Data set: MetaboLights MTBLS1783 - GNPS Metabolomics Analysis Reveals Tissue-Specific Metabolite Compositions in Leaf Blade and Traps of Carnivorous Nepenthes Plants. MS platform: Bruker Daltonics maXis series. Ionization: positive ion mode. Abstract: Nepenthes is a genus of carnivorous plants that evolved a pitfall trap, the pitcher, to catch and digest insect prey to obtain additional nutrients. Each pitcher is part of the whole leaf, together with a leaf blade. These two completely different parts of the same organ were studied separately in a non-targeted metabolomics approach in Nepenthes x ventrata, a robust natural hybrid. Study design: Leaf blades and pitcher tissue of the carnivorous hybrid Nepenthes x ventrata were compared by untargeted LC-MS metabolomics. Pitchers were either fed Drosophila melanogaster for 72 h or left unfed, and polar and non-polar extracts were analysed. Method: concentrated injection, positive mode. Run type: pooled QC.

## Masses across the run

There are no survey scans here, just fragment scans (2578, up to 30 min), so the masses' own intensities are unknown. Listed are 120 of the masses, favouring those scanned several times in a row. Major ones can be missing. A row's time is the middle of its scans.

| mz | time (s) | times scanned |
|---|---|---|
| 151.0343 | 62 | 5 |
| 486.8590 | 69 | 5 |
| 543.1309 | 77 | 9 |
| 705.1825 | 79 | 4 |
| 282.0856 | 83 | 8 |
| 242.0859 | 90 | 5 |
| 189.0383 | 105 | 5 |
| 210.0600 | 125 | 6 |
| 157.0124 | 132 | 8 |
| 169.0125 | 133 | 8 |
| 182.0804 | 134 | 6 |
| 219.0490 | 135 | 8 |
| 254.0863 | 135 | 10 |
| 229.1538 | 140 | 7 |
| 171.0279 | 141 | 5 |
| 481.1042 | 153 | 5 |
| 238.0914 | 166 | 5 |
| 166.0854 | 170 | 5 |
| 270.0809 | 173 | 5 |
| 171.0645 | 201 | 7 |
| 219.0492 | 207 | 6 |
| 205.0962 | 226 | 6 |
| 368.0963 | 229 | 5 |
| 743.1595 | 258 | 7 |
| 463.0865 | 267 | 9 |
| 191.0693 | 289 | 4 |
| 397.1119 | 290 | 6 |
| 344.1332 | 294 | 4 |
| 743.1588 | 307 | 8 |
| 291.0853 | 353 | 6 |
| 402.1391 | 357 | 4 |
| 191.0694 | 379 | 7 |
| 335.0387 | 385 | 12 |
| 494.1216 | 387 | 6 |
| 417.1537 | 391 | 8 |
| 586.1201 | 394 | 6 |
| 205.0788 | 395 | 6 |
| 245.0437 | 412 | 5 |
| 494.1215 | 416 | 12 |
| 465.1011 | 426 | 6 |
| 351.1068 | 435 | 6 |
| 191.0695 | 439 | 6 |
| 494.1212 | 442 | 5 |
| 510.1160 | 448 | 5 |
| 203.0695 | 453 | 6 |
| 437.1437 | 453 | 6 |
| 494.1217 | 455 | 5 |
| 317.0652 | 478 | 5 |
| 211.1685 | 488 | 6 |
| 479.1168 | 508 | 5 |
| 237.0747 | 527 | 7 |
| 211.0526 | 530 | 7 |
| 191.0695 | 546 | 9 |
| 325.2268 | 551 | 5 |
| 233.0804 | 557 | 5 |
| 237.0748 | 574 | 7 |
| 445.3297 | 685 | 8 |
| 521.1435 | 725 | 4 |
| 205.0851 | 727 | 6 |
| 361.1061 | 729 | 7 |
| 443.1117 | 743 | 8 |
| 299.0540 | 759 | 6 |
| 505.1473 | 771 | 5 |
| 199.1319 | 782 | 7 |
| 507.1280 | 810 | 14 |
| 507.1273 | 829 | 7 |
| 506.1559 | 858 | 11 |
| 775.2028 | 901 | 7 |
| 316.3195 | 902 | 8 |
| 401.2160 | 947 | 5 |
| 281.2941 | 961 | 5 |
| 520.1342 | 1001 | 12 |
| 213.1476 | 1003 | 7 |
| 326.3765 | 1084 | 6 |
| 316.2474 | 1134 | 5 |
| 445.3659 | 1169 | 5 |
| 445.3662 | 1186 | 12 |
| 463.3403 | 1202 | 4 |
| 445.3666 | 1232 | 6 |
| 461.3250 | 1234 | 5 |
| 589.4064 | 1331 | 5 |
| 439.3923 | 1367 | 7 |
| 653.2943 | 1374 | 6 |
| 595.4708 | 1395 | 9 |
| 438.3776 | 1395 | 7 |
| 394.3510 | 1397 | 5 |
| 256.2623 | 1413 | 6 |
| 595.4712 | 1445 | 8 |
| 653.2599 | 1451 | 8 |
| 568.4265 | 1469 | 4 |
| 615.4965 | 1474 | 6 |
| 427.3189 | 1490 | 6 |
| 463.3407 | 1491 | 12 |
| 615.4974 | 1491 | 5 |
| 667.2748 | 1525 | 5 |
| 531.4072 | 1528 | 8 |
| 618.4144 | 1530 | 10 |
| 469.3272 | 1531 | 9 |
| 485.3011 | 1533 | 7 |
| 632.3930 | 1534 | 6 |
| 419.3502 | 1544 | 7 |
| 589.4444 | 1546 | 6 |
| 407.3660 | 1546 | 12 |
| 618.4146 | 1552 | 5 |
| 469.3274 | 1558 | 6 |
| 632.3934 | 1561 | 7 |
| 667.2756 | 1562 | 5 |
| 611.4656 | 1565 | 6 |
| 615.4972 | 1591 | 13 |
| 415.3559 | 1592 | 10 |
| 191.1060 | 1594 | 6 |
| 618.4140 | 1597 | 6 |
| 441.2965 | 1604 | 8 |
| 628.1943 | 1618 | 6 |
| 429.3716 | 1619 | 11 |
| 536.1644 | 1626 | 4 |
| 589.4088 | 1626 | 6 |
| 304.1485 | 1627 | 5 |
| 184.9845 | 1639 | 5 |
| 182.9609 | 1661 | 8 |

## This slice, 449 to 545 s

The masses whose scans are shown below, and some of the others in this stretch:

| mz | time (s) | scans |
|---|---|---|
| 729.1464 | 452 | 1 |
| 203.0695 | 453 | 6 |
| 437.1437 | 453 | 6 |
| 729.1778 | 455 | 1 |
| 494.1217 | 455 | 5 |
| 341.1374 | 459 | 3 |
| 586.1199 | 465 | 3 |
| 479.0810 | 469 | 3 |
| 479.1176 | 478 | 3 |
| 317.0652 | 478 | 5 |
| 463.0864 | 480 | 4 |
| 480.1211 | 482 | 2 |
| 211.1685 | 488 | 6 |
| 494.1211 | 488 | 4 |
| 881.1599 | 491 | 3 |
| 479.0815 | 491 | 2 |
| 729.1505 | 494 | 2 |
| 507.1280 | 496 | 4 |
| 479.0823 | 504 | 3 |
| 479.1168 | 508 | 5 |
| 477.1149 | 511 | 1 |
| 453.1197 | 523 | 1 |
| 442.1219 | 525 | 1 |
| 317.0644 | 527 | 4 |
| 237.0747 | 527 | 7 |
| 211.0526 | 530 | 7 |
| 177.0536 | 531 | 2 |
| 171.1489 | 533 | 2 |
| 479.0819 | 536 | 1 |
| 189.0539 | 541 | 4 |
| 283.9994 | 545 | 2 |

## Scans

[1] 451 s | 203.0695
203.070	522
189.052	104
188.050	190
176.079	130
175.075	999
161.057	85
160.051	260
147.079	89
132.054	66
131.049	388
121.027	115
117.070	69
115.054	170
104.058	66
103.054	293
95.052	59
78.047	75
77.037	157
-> Tentative composition C12H11O3+. This scan alone may not settle the call.

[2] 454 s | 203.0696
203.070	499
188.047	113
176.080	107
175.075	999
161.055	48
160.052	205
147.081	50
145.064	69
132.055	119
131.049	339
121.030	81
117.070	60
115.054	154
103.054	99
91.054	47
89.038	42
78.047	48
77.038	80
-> Composition C12H11O3+; not identified further.

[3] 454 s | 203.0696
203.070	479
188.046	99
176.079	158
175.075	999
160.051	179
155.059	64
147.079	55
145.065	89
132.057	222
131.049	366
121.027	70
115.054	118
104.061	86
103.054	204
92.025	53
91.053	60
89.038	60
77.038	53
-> Composition C12H11O3+; not identified further.

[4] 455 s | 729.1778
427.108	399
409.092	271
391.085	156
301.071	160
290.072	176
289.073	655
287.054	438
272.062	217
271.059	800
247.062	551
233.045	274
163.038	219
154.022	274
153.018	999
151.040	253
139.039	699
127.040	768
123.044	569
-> Likely formula C38H32O15 ([M+H]+, ion C38H33O15+).

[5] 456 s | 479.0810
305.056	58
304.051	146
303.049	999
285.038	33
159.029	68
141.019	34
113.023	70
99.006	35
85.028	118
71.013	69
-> Tentative: Quercetin-3-O-glucuronide (C21H18O13, [M+H]+), OC1C(O)C(Oc2c(-c3ccc(O)c(O)c3)oc3cc(O)cc(O)c3c2=O)OC(C(=O)O)C1O, or a close isomer.

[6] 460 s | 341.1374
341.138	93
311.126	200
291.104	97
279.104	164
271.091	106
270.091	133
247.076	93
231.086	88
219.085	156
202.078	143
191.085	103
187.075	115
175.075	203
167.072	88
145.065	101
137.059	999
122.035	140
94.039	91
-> Composition C20H21O5+; not identified further.

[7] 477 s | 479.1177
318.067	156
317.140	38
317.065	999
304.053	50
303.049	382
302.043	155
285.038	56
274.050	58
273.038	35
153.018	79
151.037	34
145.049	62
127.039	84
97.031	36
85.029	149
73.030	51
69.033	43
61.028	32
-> C22H22O12, [M+H]+: Isorhamnetin-3-O-glucoside or an isomer (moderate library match). COc1cc(-c2oc3cc(O)cc(O)c3c(=O)c2OC2OC(CO)C(O)C(O)C2O)ccc1O

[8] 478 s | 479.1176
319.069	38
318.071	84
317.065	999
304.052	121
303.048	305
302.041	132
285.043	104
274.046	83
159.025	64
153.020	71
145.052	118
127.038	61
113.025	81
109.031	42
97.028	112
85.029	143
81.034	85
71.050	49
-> Composition C22H23O12+; not identified further.

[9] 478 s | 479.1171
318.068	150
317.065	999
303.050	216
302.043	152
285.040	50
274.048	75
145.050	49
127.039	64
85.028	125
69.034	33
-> Composition C22H23O12+; not identified further.

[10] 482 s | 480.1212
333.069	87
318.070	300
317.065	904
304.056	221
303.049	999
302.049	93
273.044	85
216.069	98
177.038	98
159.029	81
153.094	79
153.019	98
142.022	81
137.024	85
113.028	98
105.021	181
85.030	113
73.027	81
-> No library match. No confident formula. Low-mass fragments fit 159.029 C6H7O5+.

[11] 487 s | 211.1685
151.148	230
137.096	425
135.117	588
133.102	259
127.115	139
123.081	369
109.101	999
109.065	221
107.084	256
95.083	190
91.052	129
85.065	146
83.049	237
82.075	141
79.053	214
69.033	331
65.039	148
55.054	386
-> Likely formula C13H22O2 ([M+H]+, ion C13H23O2+).

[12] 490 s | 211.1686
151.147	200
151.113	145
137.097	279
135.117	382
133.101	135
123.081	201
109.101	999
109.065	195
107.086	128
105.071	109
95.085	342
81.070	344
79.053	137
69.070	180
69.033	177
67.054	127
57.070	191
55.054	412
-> Composition C13H23O2+; not identified further.

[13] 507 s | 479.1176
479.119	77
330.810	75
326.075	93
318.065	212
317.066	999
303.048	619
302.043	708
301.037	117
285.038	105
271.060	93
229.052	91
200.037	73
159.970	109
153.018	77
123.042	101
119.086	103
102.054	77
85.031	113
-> Composition C22H23O12+; not identified further. Class: Flavonoids.

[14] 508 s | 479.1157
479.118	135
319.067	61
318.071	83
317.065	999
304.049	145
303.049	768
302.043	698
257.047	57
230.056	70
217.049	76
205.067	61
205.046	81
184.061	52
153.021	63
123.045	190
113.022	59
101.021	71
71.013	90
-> Composition C22H23O12+; not identified further.

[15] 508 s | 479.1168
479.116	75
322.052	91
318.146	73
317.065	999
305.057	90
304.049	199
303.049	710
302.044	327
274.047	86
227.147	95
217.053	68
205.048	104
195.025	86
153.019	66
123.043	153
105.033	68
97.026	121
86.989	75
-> Composition C22H23O12+; not identified further.

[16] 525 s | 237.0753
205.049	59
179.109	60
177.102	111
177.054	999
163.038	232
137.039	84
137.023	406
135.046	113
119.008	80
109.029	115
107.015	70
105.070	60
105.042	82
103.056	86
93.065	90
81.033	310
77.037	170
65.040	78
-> Likely formula C12H12O5 ([M+H]+, ion C12H13O5+).

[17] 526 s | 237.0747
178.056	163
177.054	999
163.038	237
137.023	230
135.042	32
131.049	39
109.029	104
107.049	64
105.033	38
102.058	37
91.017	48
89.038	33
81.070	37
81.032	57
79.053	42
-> Likely formula C12H12O5 ([M+H]+, ion C12H13O5+).

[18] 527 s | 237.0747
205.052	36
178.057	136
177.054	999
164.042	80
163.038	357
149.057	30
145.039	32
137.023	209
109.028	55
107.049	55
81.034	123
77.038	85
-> Likely formula C12H12O5 ([M+H]+, ion C12H13O5+).

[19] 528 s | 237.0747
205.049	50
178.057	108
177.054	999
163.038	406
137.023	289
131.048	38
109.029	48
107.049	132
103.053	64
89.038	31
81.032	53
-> Likely formula C12H12O5 ([M+H]+, ion C12H13O5+).

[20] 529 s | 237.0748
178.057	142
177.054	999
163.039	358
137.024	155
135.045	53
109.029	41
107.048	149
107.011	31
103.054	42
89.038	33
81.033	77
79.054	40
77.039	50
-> Likely formula C12H12O5 ([M+H]+, ion C12H13O5+).

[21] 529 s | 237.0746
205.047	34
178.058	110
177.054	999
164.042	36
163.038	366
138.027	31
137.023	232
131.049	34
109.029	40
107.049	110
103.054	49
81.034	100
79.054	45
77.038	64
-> Likely formula C12H12O5 ([M+H]+, ion C12H13O5+).

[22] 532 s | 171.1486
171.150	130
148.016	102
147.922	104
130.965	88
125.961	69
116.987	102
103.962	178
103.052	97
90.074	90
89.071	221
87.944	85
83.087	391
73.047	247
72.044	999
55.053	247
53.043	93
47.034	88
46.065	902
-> [M+H]+ of C9H18N2O, probably 3-Cyclohexyl-1,1-dimethylurea, CN(C)C(=O)NC1CCCCC1. Class: Organic carbonic acids and derivatives. This scan alone may not settle the call.
Ranked candidates for C9H18N2O [M+H]+: 0.86 3-Cyclohexyl-1,1-dimethylurea, CN(C)C(=O)NC1CCCCC1; 0.14 something else

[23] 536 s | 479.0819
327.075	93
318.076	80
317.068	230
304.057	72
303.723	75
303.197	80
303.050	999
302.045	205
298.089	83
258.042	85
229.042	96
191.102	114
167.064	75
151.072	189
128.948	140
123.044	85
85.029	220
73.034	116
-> Tentatively Quercetin-3-O-glucuronide, O=C(O)C1OC(Oc2c(-c3ccc(O)c(O)c3)oc3cc(O)cc(O)c3c2=O)C(O)C(O)C1O or a related isomer (C21H18O13, [M+H]+). This scan alone may not settle the call.
Ranked candidates for C21H18O13 [M+H]+: 0.13 Quercetin-3-O-glucuronide, O=C(O)C1OC(Oc2c(-c3ccc(O)c(O)c3)oc3cc(O)cc(O)c3c2=O)C(O)C(O)C1O; 0.04 quercetin-3'-glucuronide, O=C(O)C1OC(Oc2cc(-c3oc4cc(O)cc(O)c4c(=O)c3O)ccc2O)C(O)C(O)C1O; 0.83 something else

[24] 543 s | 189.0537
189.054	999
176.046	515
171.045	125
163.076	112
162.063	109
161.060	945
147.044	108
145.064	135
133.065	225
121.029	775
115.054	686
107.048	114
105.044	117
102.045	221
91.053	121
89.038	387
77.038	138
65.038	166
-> [M+H]+ of C11H8O3; probably Plumbagin, CC1=CC(=O)c2c(O)cccc2C1=O or a near isomer.
Ranked candidates for C11H8O3 [M+H]+: 0.28 Plumbagin, CC1=CC(=O)c2c(O)cccc2C1=O; 0.07 Isoplumbagin, CC1=CC(=O)c2cccc(O)c2C1=O; 0.65 something else

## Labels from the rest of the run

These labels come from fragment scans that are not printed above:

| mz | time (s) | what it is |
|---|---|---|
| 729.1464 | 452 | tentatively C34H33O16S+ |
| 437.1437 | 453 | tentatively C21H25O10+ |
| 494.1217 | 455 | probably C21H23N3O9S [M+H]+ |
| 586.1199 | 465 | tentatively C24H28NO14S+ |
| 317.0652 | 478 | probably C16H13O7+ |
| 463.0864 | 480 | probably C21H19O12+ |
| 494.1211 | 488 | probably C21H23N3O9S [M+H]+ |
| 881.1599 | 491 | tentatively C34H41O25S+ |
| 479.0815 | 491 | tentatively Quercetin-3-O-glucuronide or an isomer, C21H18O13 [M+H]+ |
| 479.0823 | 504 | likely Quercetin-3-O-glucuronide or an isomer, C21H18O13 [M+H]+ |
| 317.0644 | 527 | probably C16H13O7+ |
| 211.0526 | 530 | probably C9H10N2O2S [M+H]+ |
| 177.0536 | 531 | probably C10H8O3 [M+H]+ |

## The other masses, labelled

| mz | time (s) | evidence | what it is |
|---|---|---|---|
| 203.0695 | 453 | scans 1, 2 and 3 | tentatively C12H11O3+ |
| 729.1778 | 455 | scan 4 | probably C38H32O15 [M+H]+ |
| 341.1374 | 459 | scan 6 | C20H21O5+ |
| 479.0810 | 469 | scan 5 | tentatively Quercetin-3-O-glucuronide or an isomer, C21H18O13 [M+H]+ |
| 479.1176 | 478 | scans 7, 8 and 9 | tentatively Isorhamnetin-3-O-glucoside or an isomer, C22H22O12 [M+H]+ |
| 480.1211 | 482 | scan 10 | unknown |
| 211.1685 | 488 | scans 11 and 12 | probably C13H22O2 [M+H]+ |
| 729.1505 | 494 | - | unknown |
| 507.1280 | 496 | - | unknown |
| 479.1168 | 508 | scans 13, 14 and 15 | C22H23O12+ |
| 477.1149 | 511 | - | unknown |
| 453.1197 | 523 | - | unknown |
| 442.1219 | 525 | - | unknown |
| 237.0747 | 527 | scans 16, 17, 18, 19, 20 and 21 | probably C12H12O5 [M+H]+ |
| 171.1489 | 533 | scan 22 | likely 3-Cyclohexyl-1,1-dimethylurea, C9H18N2O [M+H]+ |
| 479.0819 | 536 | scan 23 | tentatively Quercetin-3-O-glucuronide or an isomer, C21H18O13 [M+H]+ |
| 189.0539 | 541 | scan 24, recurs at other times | likely Plumbagin or an isomer, C11H8O3 [M+H]+ (perhaps background, or a peak's tail) |
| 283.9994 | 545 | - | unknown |